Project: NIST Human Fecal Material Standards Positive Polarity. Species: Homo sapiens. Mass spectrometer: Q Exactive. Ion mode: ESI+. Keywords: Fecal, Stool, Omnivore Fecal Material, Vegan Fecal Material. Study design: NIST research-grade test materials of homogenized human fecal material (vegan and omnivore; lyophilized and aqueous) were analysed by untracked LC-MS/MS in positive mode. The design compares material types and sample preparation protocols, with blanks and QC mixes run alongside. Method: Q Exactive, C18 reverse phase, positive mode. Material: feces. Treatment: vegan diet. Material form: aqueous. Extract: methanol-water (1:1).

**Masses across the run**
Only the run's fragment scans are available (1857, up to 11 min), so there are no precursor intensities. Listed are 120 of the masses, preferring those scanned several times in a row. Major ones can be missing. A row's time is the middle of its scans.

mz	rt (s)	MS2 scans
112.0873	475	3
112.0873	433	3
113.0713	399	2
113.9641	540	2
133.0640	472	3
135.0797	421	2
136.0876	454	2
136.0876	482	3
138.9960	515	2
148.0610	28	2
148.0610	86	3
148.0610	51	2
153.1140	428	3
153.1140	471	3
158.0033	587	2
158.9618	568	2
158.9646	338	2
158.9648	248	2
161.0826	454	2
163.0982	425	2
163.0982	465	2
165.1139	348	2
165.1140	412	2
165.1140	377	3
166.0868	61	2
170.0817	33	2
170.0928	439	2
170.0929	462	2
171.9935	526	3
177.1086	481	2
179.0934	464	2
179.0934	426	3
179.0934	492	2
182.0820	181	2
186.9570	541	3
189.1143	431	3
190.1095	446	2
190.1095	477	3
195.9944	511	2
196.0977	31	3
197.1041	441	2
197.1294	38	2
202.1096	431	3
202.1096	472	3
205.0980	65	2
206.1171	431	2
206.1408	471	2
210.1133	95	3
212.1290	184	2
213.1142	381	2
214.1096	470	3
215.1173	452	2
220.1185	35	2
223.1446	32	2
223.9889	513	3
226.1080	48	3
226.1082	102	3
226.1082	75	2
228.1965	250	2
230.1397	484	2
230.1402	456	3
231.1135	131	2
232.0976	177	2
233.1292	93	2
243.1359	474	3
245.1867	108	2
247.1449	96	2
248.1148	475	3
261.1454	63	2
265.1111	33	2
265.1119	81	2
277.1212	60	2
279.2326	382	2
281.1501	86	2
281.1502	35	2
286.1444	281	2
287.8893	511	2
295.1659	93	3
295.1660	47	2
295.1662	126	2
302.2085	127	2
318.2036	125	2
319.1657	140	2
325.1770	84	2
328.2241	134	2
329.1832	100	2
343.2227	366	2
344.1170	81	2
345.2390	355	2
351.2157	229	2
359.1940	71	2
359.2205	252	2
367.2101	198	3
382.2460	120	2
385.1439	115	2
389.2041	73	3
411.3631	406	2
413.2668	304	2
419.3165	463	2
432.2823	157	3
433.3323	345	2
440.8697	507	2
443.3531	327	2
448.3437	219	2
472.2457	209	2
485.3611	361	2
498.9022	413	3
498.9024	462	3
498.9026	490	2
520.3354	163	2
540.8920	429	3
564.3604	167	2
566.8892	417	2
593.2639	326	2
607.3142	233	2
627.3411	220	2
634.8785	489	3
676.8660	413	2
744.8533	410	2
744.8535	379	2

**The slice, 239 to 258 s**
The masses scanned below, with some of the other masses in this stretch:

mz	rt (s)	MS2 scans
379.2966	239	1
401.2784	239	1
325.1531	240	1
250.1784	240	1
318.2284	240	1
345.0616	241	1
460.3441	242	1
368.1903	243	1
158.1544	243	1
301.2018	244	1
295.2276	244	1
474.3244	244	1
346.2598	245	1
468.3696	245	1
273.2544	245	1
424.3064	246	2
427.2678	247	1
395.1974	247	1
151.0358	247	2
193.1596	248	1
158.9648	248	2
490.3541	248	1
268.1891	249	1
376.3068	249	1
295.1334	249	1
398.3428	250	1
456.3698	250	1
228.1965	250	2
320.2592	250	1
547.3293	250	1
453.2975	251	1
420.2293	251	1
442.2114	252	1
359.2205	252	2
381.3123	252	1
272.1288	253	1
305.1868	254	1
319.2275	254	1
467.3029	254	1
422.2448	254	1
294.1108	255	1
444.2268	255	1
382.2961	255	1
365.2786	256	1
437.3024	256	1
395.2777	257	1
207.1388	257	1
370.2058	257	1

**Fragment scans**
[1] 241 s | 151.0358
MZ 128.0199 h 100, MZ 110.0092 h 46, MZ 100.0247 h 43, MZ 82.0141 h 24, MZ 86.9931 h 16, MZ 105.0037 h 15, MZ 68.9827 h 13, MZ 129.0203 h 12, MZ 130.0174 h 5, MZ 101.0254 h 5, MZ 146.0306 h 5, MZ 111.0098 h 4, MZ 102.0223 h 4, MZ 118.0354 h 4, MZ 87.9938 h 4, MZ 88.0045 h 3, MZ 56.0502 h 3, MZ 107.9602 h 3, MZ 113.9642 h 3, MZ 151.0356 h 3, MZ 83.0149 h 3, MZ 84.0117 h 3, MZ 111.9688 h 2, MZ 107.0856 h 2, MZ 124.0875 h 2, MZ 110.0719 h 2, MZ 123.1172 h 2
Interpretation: Probably not a sample metabolite as such: magnesium adduct ion, MgC5H7N2O2+. Estimated probability 0.79.

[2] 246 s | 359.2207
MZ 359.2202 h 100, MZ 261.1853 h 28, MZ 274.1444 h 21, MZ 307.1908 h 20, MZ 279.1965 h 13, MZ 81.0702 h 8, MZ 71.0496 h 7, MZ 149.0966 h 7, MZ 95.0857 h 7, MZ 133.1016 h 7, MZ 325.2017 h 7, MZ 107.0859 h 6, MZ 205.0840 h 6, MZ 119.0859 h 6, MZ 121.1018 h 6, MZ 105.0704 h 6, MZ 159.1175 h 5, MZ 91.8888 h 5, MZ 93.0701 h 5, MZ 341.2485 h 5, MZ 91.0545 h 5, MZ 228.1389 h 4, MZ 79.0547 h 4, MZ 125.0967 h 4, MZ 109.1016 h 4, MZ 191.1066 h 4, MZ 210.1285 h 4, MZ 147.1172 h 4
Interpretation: C20H32NaO4+; most likely C20H32O4 as [M+Na]+. No structure assigned. Estimated probability 0.72.
Fragment ions:
  m/z 359.2202 C20H32NaO4+ precursor
  m/z 307.1908 C18H27O4+
  m/z 279.1965 C17H27O3+
  m/z 261.1853 C17H25O2+
  m/z 205.0840 C10H14NaO3+
  m/z 191.1066 C12H15O2+
  m/z 159.1175 C12H15+
  m/z 149.0966 C10H13O+
  m/z 147.1172 C11H15+
  m/z 133.1016 C10H13+
  m/z 125.0967 C8H13O+
  m/z 121.1018 C9H13+
  m/z 119.0859 C9H11+
  m/z 109.1016 C8H13+
  m/z 107.0859 C8H11+
  m/z 105.0704 C8H9+
  m/z 95.0857 C7H11+
  m/z 93.0701 C7H9+
  m/z 91.0545 C7H7+
  m/z 81.0702 C6H9+
  m/z 79.0547 C6H7+
  m/z 71.0496 C4H7O+

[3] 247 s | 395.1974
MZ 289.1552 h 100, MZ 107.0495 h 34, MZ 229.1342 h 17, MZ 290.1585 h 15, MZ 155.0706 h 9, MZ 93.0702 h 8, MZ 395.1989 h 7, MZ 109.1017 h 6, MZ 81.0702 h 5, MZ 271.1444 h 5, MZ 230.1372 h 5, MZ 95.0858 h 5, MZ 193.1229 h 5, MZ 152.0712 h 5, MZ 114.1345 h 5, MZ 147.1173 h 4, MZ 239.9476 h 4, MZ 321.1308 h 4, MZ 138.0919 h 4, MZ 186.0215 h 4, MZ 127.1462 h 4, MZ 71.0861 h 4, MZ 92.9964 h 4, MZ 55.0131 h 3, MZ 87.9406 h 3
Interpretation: C23H27N2O4+; most likely C23H26N2O4 as [M+H]+. No structure assigned. Estimated probability 0.94.
Fragment ions:
  m/z 395.1989 C23H27N2O4+ precursor
  m/z 289.1552 C16H21N2O3+
  m/z 271.1444 C16H19N2O2+
  m/z 229.1342 C14H17N2O+
  m/z 193.1229 C12H17O2+
  m/z 155.0706 C8H11O3+
  m/z 152.0712 C8H10NO2+
  m/z 147.1173 C11H15+
  m/z 138.0919 C8H12NO+
  m/z 109.1017 C8H13+
  m/z 107.0495 C7H7O+
  m/z 95.0858 C7H11+
  m/z 93.0702 C7H9+
  m/z 81.0702 C6H9+

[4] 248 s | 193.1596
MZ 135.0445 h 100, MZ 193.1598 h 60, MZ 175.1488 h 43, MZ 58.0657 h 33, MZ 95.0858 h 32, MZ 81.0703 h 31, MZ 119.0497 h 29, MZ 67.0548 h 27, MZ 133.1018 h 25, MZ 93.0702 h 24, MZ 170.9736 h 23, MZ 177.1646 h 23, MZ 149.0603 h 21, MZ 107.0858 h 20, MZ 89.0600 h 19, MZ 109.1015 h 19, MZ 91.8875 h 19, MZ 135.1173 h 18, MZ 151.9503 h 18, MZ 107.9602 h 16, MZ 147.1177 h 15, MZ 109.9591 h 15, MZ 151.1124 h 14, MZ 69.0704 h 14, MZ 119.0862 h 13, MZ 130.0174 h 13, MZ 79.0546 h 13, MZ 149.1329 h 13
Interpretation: Composition C13H21O+; not identified further. Possibly formed in the source.

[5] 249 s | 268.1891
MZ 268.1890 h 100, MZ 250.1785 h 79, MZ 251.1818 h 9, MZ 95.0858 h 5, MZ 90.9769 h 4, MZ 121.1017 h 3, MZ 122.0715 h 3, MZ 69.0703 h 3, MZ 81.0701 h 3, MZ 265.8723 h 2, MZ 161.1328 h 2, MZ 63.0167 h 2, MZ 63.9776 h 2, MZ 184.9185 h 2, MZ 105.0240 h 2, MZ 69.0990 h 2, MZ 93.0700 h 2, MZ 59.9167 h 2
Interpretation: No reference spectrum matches. Ranked ion formulas (unconfirmed): C13H27NNaO3+, score 0.11. Losses from the precursor: H2O to 250.1785. By mass alone: 95.0858 C7H11+.

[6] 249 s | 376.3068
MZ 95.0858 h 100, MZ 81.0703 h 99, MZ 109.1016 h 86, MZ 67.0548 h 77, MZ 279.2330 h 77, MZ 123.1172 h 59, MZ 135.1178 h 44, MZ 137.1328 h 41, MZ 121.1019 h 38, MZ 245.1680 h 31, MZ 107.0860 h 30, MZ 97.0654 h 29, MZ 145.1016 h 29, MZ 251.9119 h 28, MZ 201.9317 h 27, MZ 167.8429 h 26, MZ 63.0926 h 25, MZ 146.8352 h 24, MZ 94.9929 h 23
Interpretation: Composition C20H42NO5+; not identified further. Estimated probability 0.93.
Fragment ions:
  m/z 279.2330 C18H31O2+
  m/z 145.1016 C11H13+
  m/z 137.1328 C10H17+
  m/z 135.1178 C10H15+
  m/z 123.1172 C9H15+
  m/z 121.1019 C9H13+
  m/z 109.1016 C8H13+
  m/z 107.0860 C8H11+
  m/z 97.0654 C6H9O+
  m/z 95.0858 C7H11+
  m/z 81.0703 C6H9+
  m/z 67.0548 C5H7+

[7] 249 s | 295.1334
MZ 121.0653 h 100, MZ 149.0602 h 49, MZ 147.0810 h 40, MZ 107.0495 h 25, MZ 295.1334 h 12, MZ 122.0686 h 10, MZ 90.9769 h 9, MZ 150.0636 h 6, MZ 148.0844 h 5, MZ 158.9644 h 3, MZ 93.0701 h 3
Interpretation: Composition C19H19O3+; not identified further. Estimated probability 0.94.
Fragment ions:
  m/z 295.1334 C19H19O3+ precursor
  m/z 149.0602 C9H9O2+
  m/z 147.0810 C10H11O+
  m/z 121.0653 C8H9O+
  m/z 107.0495 C7H7O+

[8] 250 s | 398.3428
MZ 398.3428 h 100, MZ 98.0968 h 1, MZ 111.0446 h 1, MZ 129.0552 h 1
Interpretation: Composition C27H44NO+; not identified further. This scan alone may not settle the call.

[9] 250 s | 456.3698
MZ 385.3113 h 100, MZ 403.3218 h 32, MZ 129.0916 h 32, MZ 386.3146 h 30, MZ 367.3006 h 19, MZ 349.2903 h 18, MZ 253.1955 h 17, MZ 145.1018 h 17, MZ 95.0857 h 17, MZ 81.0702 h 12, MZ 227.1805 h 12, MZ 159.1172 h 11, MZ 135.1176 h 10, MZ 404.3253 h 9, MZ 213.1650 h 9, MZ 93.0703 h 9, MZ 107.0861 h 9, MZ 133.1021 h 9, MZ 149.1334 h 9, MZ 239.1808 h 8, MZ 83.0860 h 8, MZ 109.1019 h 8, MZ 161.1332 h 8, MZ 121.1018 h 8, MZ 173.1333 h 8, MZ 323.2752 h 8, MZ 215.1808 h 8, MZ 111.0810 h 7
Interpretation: Tentatively CC(O)C(O)CCC(C)C1CCC2C3C(O)CC4CC(O)CCC4(C)C3CC(O)C12C or a related isomer (C26H46O5, [M+NH4]+). Estimated probability 0.52. Class: Steroids and steroid derivatives.
Chance of each structure for C26H46O5 [M+NH4]+:
  CC(O)C(O)CCC(C)C1CCC2C3C(O)CC4CC(O)CCC4(C)C3CC(O)C12C 22%
  CC(CCC(O)CCO)C1CCC2C3C(O)CC4CC(O)CCC4(C)C3CC(O)C12C 13%
  other 65%
Fragment ions:
  m/z 403.3218 C26H43O3+
  m/z 385.3113 C26H41O2+
  m/z 367.3006 C26H39O+
  m/z 323.2752 C24H35+
  m/z 239.1808 C18H23+
  m/z 227.1805 C17H23+
  m/z 215.1808 C16H23+
  m/z 213.1650 C16H21+
  m/z 173.1333 C13H17+
  m/z 161.1332 C12H17+
  m/z 159.1172 C12H15+
  m/z 149.1334 C11H17+
  m/z 145.1018 C11H13+
  m/z 135.1176 C10H15+
  m/z 133.1021 C10H13+
  m/z 129.0916 C7H13O2+
  m/z 121.1018 C9H13+
  m/z 111.0810 C7H11O+
  m/z 109.1019 C8H13+
  m/z 107.0861 C8H11+
  m/z 95.0857 C7H11+
  m/z 93.0703 C7H9+
  m/z 83.0860 C6H11+
  m/z 81.0702 C6H9+

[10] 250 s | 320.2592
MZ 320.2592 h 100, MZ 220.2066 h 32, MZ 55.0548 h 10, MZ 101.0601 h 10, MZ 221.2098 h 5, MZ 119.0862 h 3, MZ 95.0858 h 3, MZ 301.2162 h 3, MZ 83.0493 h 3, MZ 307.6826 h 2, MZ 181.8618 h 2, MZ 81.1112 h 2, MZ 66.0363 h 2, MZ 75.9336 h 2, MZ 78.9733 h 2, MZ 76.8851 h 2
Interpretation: Composition C20H34NO2+; not identified further. Estimated probability 1.00.
Fragment ions:
  m/z 320.2592 C20H34NO2+ precursor
  m/z 220.2066 C15H26N+
  m/z 119.0862 C9H11+
  m/z 101.0601 C5H9O2+
  m/z 95.0858 C7H11+
  m/z 83.0493 C5H7O+
  m/z 55.0548 C4H7+

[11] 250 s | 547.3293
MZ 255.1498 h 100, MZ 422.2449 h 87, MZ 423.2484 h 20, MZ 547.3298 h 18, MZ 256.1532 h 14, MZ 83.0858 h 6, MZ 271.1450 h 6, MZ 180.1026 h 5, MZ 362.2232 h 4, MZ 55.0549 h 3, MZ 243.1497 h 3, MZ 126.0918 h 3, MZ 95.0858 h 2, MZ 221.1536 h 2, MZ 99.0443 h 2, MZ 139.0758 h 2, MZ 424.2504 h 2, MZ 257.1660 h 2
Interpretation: C32H43N4O4+; most likely C32H42N4O4 as [M+H]+. No structure assigned. Estimated probability 0.78.
Fragment ions:
  m/z 422.2449 C25H32N3O3+
  m/z 362.2232 C23H28N3O+
  m/z 271.1450 C16H19N2O2+
  m/z 255.1498 C16H19N2O+
  m/z 180.1026 C10H14NO2+
  m/z 83.0858 C6H11+

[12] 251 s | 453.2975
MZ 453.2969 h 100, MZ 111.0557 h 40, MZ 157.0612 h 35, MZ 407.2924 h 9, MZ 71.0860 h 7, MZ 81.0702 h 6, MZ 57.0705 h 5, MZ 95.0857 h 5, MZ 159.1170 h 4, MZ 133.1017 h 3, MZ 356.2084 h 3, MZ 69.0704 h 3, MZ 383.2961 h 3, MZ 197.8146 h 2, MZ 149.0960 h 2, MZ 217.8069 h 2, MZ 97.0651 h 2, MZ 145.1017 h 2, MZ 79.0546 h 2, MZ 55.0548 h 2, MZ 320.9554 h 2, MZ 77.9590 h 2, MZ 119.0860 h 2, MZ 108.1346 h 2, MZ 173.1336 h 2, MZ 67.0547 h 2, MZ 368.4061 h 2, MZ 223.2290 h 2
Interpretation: Composition C24H41N2O6+; not identified further. Estimated probability 0.92.
Fragment ions:
  m/z 453.2969 C24H41N2O6+ precursor
  m/z 407.2924 C23H39N2O4+
  m/z 356.2084 C18H30NO6+
  m/z 173.1336 C13H17+
  m/z 159.1170 C12H15+
  m/z 157.0612 C6H9N2O3+
  m/z 149.0960 C10H13O+
  m/z 145.1017 C11H13+
  m/z 133.1017 C10H13+
  m/z 119.0860 C9H11+
  m/z 111.0557 C5H7N2O+
  m/z 97.0651 C6H9O+
  m/z 95.0857 C7H11+
  m/z 81.0702 C6H9+
  m/z 79.0546 C6H7+
  m/z 71.0860 C5H11+
  m/z 69.0704 C5H9+
  m/z 67.0547 C5H7+
  m/z 57.0705 C4H9+
  m/z 55.0548 C4H7+

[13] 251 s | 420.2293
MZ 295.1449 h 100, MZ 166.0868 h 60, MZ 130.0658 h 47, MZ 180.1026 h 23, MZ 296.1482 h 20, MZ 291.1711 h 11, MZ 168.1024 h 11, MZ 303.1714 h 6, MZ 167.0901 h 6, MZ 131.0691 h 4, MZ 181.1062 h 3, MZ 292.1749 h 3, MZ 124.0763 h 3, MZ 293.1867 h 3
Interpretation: Best ion formula, uncertain: C25H30N3O3+. Estimated probability 0.61.
Fragment ions:
  m/z 303.1714 C17H23N2O3+
  m/z 295.1449 C18H19N2O2+
  m/z 291.1711 C16H23N2O3+
  m/z 180.1026 C10H14NO2+
  m/z 168.1024 C9H14NO2+
  m/z 166.0868 C9H12NO2+
  m/z 130.0658 C9H8N+

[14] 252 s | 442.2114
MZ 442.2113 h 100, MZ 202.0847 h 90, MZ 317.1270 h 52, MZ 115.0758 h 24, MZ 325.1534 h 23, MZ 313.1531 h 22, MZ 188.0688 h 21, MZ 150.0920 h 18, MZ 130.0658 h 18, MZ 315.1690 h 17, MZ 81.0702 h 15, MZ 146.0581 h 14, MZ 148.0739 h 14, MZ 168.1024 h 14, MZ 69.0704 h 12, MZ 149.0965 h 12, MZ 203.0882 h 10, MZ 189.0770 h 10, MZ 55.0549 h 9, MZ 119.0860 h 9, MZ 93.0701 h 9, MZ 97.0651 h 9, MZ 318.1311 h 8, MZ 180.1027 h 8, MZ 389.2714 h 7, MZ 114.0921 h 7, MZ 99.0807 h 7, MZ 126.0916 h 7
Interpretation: C25H29N3NaO3+; most likely C25H29N3O3 as [M+Na]+. No structure assigned. Estimated probability 0.83.
Fragment ions:
  m/z 442.2113 C25H29N3NaO3+ precursor
  m/z 325.1534 C17H22N2NaO3+
  m/z 317.1270 C18H18N2NaO2+
  m/z 315.1690 C16H24N2NaO3+
  m/z 313.1531 C16H22N2NaO3+
  m/z 202.0847 C10H13NNaO2+
  m/z 189.0770 C9H12NNaO2+•
  m/z 188.0688 C9H11NNaO2+
  m/z 180.1027 C10H14NO2+
  m/z 168.1024 C9H14NO2+
  m/z 150.0920 C9H12NO+
  m/z 149.0965 C10H13O+
  m/z 148.0739 C7H11NNaO+
  m/z 146.0581 C7H9NNaO+
  m/z 130.0658 C9H8N+
  m/z 126.0916 C7H12NO+
  m/z 119.0860 C9H11+
  m/z 115.0758 C6H11O2+
  m/z 114.0921 C6H12NO+
  m/z 99.0807 C6H11O+
  m/z 97.0651 C6H9O+
  m/z 93.0701 C7H9+
  m/z 81.0702 C6H9+
  m/z 69.0704 C5H9+
  m/z 55.0549 C4H7+

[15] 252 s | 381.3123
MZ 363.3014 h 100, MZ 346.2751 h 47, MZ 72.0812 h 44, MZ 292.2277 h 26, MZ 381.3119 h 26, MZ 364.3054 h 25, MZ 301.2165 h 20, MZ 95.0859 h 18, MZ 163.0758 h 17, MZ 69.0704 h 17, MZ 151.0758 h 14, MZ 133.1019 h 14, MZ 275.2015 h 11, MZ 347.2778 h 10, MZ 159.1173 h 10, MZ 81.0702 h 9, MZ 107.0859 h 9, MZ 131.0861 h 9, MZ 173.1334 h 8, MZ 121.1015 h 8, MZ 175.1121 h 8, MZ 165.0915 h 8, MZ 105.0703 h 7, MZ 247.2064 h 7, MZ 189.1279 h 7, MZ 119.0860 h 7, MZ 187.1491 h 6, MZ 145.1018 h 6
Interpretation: C22H41N2O3+; most likely C22H40N2O3 as [M+H]+. No structure assigned. Estimated probability 0.90.
Fragment ions:
  m/z 381.3119 C22H41N2O3+ precursor
  m/z 363.3014 C22H39N2O2+
  m/z 346.2751 C22H36NO2+
  m/z 292.2277 C18H30NO2+
  m/z 247.2064 C17H27O+
  m/z 189.1279 C13H17O+
  m/z 187.1491 C14H19+
  m/z 175.1121 C12H15O+
  m/z 173.1334 C13H17+
  m/z 165.0915 C10H13O2+
  m/z 163.0758 C10H11O2+
  m/z 159.1173 C12H15+
  m/z 151.0758 C9H11O2+
  m/z 145.1018 C11H13+
  m/z 133.1019 C10H13+
  m/z 131.0861 C10H11+
  m/z 121.1015 C9H13+
  m/z 119.0860 C9H11+
  m/z 107.0859 C8H11+
  m/z 105.0703 C8H9+
  m/z 95.0859 C7H11+
  m/z 81.0702 C6H9+
  m/z 72.0812 C4H10N+
  m/z 69.0704 C5H9+

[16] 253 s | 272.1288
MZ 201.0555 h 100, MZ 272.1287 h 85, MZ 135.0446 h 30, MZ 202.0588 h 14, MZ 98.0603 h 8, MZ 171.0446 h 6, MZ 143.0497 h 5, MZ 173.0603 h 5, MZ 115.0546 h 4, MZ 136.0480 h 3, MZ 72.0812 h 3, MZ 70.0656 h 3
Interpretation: Putatively Piperyline (C16H17NO3, [M+H]+): O=C(C=CC=Cc1ccc2c(c1)OCO2)N1CCCC1 No standard was run, so an isomer is possible.
Fragment ions:
  m/z 272.1287 C16H18NO3+ precursor
  m/z 201.0555 C12H9O3+ (piece *C(=O)C=CC=Cc1ccc2c(c1)OCO2)
  m/z 173.0603 C11H9O2+ (piece *C=CC=Cc1ccc2c(c1)OCO2)
  m/z 171.0446 C11H7O2+
  m/z 143.0497 C10H7O+
  m/z 135.0446 C8H7O2+
  m/z 115.0546 C9H7+
  m/z 98.0603 C5H8NO+ (piece *C(=O)N1CCCC1)

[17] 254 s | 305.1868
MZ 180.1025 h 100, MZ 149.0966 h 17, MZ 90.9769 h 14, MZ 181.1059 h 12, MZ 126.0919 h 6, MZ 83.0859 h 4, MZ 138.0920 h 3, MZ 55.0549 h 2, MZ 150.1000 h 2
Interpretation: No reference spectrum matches. Ranked ion formulas (unconfirmed): C17H25N2O3+, score 0.84. If right, neutral C17H24N2O3, [M+H]+. Assuming C17H25N2O3+: fragment formulas: 180.1025 C10H14NO2+, 149.0966 C10H13O+, 126.0919 C7H12NO+, 83.0859 C6H11+.

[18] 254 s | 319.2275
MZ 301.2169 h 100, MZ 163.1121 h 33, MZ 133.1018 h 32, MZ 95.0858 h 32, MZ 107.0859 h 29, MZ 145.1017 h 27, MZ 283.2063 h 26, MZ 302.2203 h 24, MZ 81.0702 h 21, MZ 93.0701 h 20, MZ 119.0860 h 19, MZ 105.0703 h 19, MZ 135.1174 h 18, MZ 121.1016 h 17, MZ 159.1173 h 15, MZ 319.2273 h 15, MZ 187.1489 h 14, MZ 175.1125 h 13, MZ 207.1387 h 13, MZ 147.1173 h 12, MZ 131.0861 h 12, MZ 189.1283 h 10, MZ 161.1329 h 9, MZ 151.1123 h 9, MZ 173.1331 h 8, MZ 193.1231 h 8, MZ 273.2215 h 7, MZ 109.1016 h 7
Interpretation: Composition C20H31O3+; not identified further. Estimated probability 1.00.
Fragment ions:
  m/z 319.2273 C20H31O3+ precursor
  m/z 301.2169 C20H29O2+
  m/z 283.2063 C20H27O+
  m/z 273.2215 C19H29O+
  m/z 207.1387 C13H19O2+
  m/z 193.1231 C12H17O2+
  m/z 189.1283 C13H17O+
  m/z 187.1489 C14H19+
  m/z 175.1125 C12H15O+
  m/z 173.1331 C13H17+
  m/z 163.1121 C11H15O+
  m/z 161.1329 C12H17+
  m/z 159.1173 C12H15+
  m/z 151.1123 C10H15O+
  m/z 147.1173 C11H15+
  m/z 145.1017 C11H13+
  m/z 135.1174 C10H15+
  m/z 133.1018 C10H13+
  m/z 131.0861 C10H11+
  m/z 121.1016 C9H13+
  m/z 119.0860 C9H11+
  m/z 109.1016 C8H13+
  m/z 107.0859 C8H11+
  m/z 105.0703 C8H9+
  m/z 95.0858 C7H11+
  m/z 93.0701 C7H9+
  m/z 81.0702 C6H9+

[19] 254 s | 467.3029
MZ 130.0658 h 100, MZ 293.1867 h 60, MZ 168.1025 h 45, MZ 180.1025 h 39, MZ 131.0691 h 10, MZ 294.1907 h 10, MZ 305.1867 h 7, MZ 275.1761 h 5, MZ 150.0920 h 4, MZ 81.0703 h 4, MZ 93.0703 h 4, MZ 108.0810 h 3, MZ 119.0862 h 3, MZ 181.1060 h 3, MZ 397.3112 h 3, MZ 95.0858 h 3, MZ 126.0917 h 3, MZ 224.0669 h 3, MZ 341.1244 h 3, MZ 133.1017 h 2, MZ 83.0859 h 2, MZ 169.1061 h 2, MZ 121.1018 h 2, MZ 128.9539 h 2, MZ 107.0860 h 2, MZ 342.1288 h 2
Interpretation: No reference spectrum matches. Ranked ion formulas (unconfirmed): C27H39N4O3+, score 0.51. If right, neutral C27H38N4O3, [M+H]+. Assuming C27H39N4O3+: peaks explained: 305.1867 C17H25N2O3+, 293.1867 C16H25N2O3+, 275.1761 C16H23N2O2+, 180.1025 C10H14NO2+, 168.1025 C9H14NO2+, 150.0920 C9H12NO+, 130.0658 C9H8N+.

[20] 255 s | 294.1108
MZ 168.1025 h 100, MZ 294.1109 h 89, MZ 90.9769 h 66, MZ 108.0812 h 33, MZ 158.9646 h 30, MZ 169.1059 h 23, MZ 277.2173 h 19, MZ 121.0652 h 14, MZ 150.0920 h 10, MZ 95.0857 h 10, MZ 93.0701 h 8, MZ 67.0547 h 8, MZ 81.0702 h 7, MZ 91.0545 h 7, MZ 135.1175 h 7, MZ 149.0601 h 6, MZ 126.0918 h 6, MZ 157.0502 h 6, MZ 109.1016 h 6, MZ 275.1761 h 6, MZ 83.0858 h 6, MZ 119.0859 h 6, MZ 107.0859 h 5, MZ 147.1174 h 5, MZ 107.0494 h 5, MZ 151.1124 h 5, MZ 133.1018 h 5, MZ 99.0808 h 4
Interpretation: Appears at about the same time as scan 16, and the two masses fit one molecule, C16H17NO3, as [M+H]+ there and [M+Na]+ here. Going by this scan only: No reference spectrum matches. Formula: undetermined. By mass alone: 157.0502 C7H9O4+, 151.1124 C10H15O+, 150.0920 C9H12NO+, 147.1174 C11H15+, 135.1175 C10H15+, 126.0918 C7H12NO+, 121.0652 C8H9O+, 119.0859 C9H11+, 109.1016 C8H13+, 108.0812 C7H10N+, 107.0859 C8H11+, 107.0494 C7H7O+, 95.0857 C7H11+, 93.0701 C7H9+, 91.0545 C7H7+, 83.0858 C6H11+, 81.0702 C6H9+, 67.0547 C5H7+.

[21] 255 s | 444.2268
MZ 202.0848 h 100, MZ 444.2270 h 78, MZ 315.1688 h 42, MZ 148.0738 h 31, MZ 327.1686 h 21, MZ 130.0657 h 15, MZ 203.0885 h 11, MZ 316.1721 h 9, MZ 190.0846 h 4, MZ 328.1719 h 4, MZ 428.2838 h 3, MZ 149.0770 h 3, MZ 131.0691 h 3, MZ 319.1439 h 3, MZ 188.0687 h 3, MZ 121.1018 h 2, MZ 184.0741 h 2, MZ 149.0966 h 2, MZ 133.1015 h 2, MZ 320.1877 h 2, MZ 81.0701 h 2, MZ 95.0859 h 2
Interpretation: Best ion formula, uncertain: C25H31N3NaO3+. Estimated probability 0.89.
Fragment ions:
  m/z 444.2270 C25H31N3NaO3+ precursor
  m/z 327.1686 C17H24N2NaO3+
  m/z 315.1688 C16H24N2NaO3+
  m/z 202.0848 C10H13NNaO2+
  m/z 148.0738 C7H11NNaO+
  m/z 130.0657 C9H8N+

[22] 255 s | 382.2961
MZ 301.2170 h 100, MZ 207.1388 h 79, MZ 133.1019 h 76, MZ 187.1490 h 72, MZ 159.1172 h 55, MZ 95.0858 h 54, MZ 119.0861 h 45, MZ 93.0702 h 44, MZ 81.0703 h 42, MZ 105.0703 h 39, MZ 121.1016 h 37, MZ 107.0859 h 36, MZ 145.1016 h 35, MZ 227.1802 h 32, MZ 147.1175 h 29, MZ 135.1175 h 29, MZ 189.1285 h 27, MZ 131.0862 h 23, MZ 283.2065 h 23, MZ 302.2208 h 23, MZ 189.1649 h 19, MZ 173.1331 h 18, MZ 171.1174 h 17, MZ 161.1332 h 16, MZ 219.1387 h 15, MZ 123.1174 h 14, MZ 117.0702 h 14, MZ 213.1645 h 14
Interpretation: Best ion formula, uncertain: C22H40NO4+. Estimated probability 0.80.
Fragment ions:
  m/z 301.2170 C20H29O2+
  m/z 283.2065 C20H27O+
  m/z 207.1388 C13H19O2+
  m/z 189.1649 C14H21+
  m/z 189.1285 C13H17O+
  m/z 187.1490 C14H19+
  m/z 173.1331 C13H17+
  m/z 171.1174 C13H15+
  m/z 161.1332 C12H17+
  m/z 159.1172 C12H15+
  m/z 147.1175 C11H15+
  m/z 145.1016 C11H13+
  m/z 135.1175 C10H15+
  m/z 133.1019 C10H13+
  m/z 131.0862 C10H11+
  m/z 123.1174 C9H15+
  m/z 121.1016 C9H13+
  m/z 119.0861 C9H11+
  m/z 117.0702 C9H9+
  m/z 107.0859 C8H11+
  m/z 105.0703 C8H9+
  m/z 95.0858 C7H11+
  m/z 93.0702 C7H9+
  m/z 81.0703 C6H9+

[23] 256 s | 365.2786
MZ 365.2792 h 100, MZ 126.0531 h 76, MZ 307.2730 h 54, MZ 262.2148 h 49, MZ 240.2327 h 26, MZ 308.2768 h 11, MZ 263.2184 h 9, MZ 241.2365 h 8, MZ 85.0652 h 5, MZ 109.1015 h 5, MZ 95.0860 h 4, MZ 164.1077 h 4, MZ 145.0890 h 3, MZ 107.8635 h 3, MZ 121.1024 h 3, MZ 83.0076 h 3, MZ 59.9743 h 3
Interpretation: Lauramidopropyl betaine, CCCCCCCCCCCC(=O)NCCC[N+](C)(C)CC(=O)[O-] or a close isomer (C19H38N2O3, [M+Na]+). Estimated probability 0.91. Class: Carboxylic acids and derivatives.
Fragment ions:
  m/z 365.2792 C19H38N2NaO3+ precursor
  m/z 307.2730 C17H36N2NaO+
  m/z 262.2148 C15H29NNaO+
  m/z 240.2327 C15H30NO+
  m/z 164.1077 C10H14NO+
  m/z 126.0531 C4H9NNaO2+
  m/z 121.1024 C9H13+
  m/z 109.1015 C8H13+
  m/z 95.0860 C7H11+
  m/z 85.0652 C5H9O+

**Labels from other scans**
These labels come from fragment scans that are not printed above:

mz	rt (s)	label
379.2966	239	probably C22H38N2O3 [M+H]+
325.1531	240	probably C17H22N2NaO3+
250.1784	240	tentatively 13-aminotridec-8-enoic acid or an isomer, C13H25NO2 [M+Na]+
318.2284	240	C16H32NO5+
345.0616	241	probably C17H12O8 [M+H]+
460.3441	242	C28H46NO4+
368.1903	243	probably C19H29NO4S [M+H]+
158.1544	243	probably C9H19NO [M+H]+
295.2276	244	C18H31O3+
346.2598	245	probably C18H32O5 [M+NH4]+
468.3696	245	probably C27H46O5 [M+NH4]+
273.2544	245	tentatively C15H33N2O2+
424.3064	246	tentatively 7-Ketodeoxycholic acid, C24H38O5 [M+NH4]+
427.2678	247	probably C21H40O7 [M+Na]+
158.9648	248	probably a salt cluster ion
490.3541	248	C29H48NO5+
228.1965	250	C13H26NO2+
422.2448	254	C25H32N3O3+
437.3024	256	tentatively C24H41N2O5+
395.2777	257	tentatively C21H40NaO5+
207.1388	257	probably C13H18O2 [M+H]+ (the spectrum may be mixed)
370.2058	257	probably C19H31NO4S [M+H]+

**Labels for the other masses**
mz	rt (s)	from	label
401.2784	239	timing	probably [M+Na]+ of the molecule that gives 379.2966 (C22H38N2O3)
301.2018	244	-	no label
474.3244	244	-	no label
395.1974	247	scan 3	probably C23H26N2O4 [M+H]+
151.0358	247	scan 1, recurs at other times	probably a magnesium adduct ion (perhaps background, or a peak's tail)
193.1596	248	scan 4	probably C13H21O+
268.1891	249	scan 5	no label
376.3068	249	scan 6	C20H42NO5+
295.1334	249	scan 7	C19H19O3+
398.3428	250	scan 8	probably C27H44NO+
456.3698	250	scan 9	tentatively CC(O)C(O)CCC(C)C1CCC2C3C(O)CC4CC(O)CCC4(C)C3CC(O)C12C or an isomer, C26H46O5 [M+NH4]+
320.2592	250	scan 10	C20H34NO2+
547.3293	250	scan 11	probably C32H42N4O4 [M+H]+
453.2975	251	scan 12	C24H41N2O6+
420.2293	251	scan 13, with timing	probably [M+H]+ of the molecule that gives 442.2114 (C25H29N3O3)
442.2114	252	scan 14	probably C25H29N3O3 [M+Na]+
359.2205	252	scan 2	probably C20H32O4 [M+Na]+
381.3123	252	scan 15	probably C22H40N2O3 [M+H]+
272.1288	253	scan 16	putatively Piperyline, C16H17NO3 [M+H]+
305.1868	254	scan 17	no label
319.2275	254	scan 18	C20H31O3+
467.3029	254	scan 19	no label
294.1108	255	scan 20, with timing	probably [M+Na]+ of the molecule that gives 272.1288 (putatively Piperyline)
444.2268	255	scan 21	tentatively C25H31N3NaO3+
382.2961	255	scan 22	tentatively C22H40NO4+
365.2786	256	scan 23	Lauramidopropyl betaine or an isomer, C19H38N2O3 [M+Na]+, usually a lab contaminant

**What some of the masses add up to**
- At 239 s, 2 masses probably come from one molecule, C22H38N2O3: 379.2966 [M+H]+ and 401.2784 [M+Na]+.
- At 252 s, 2 masses probably come from one molecule, C25H29N3O3: 442.2114 [M+Na]+ and 420.2293 [M+H]+.
- At 253 s, 2 masses probably come from one molecule, putatively Piperyline (C16H17NO3): 272.1288 [M+H]+ and 294.1108 [M+Na]+.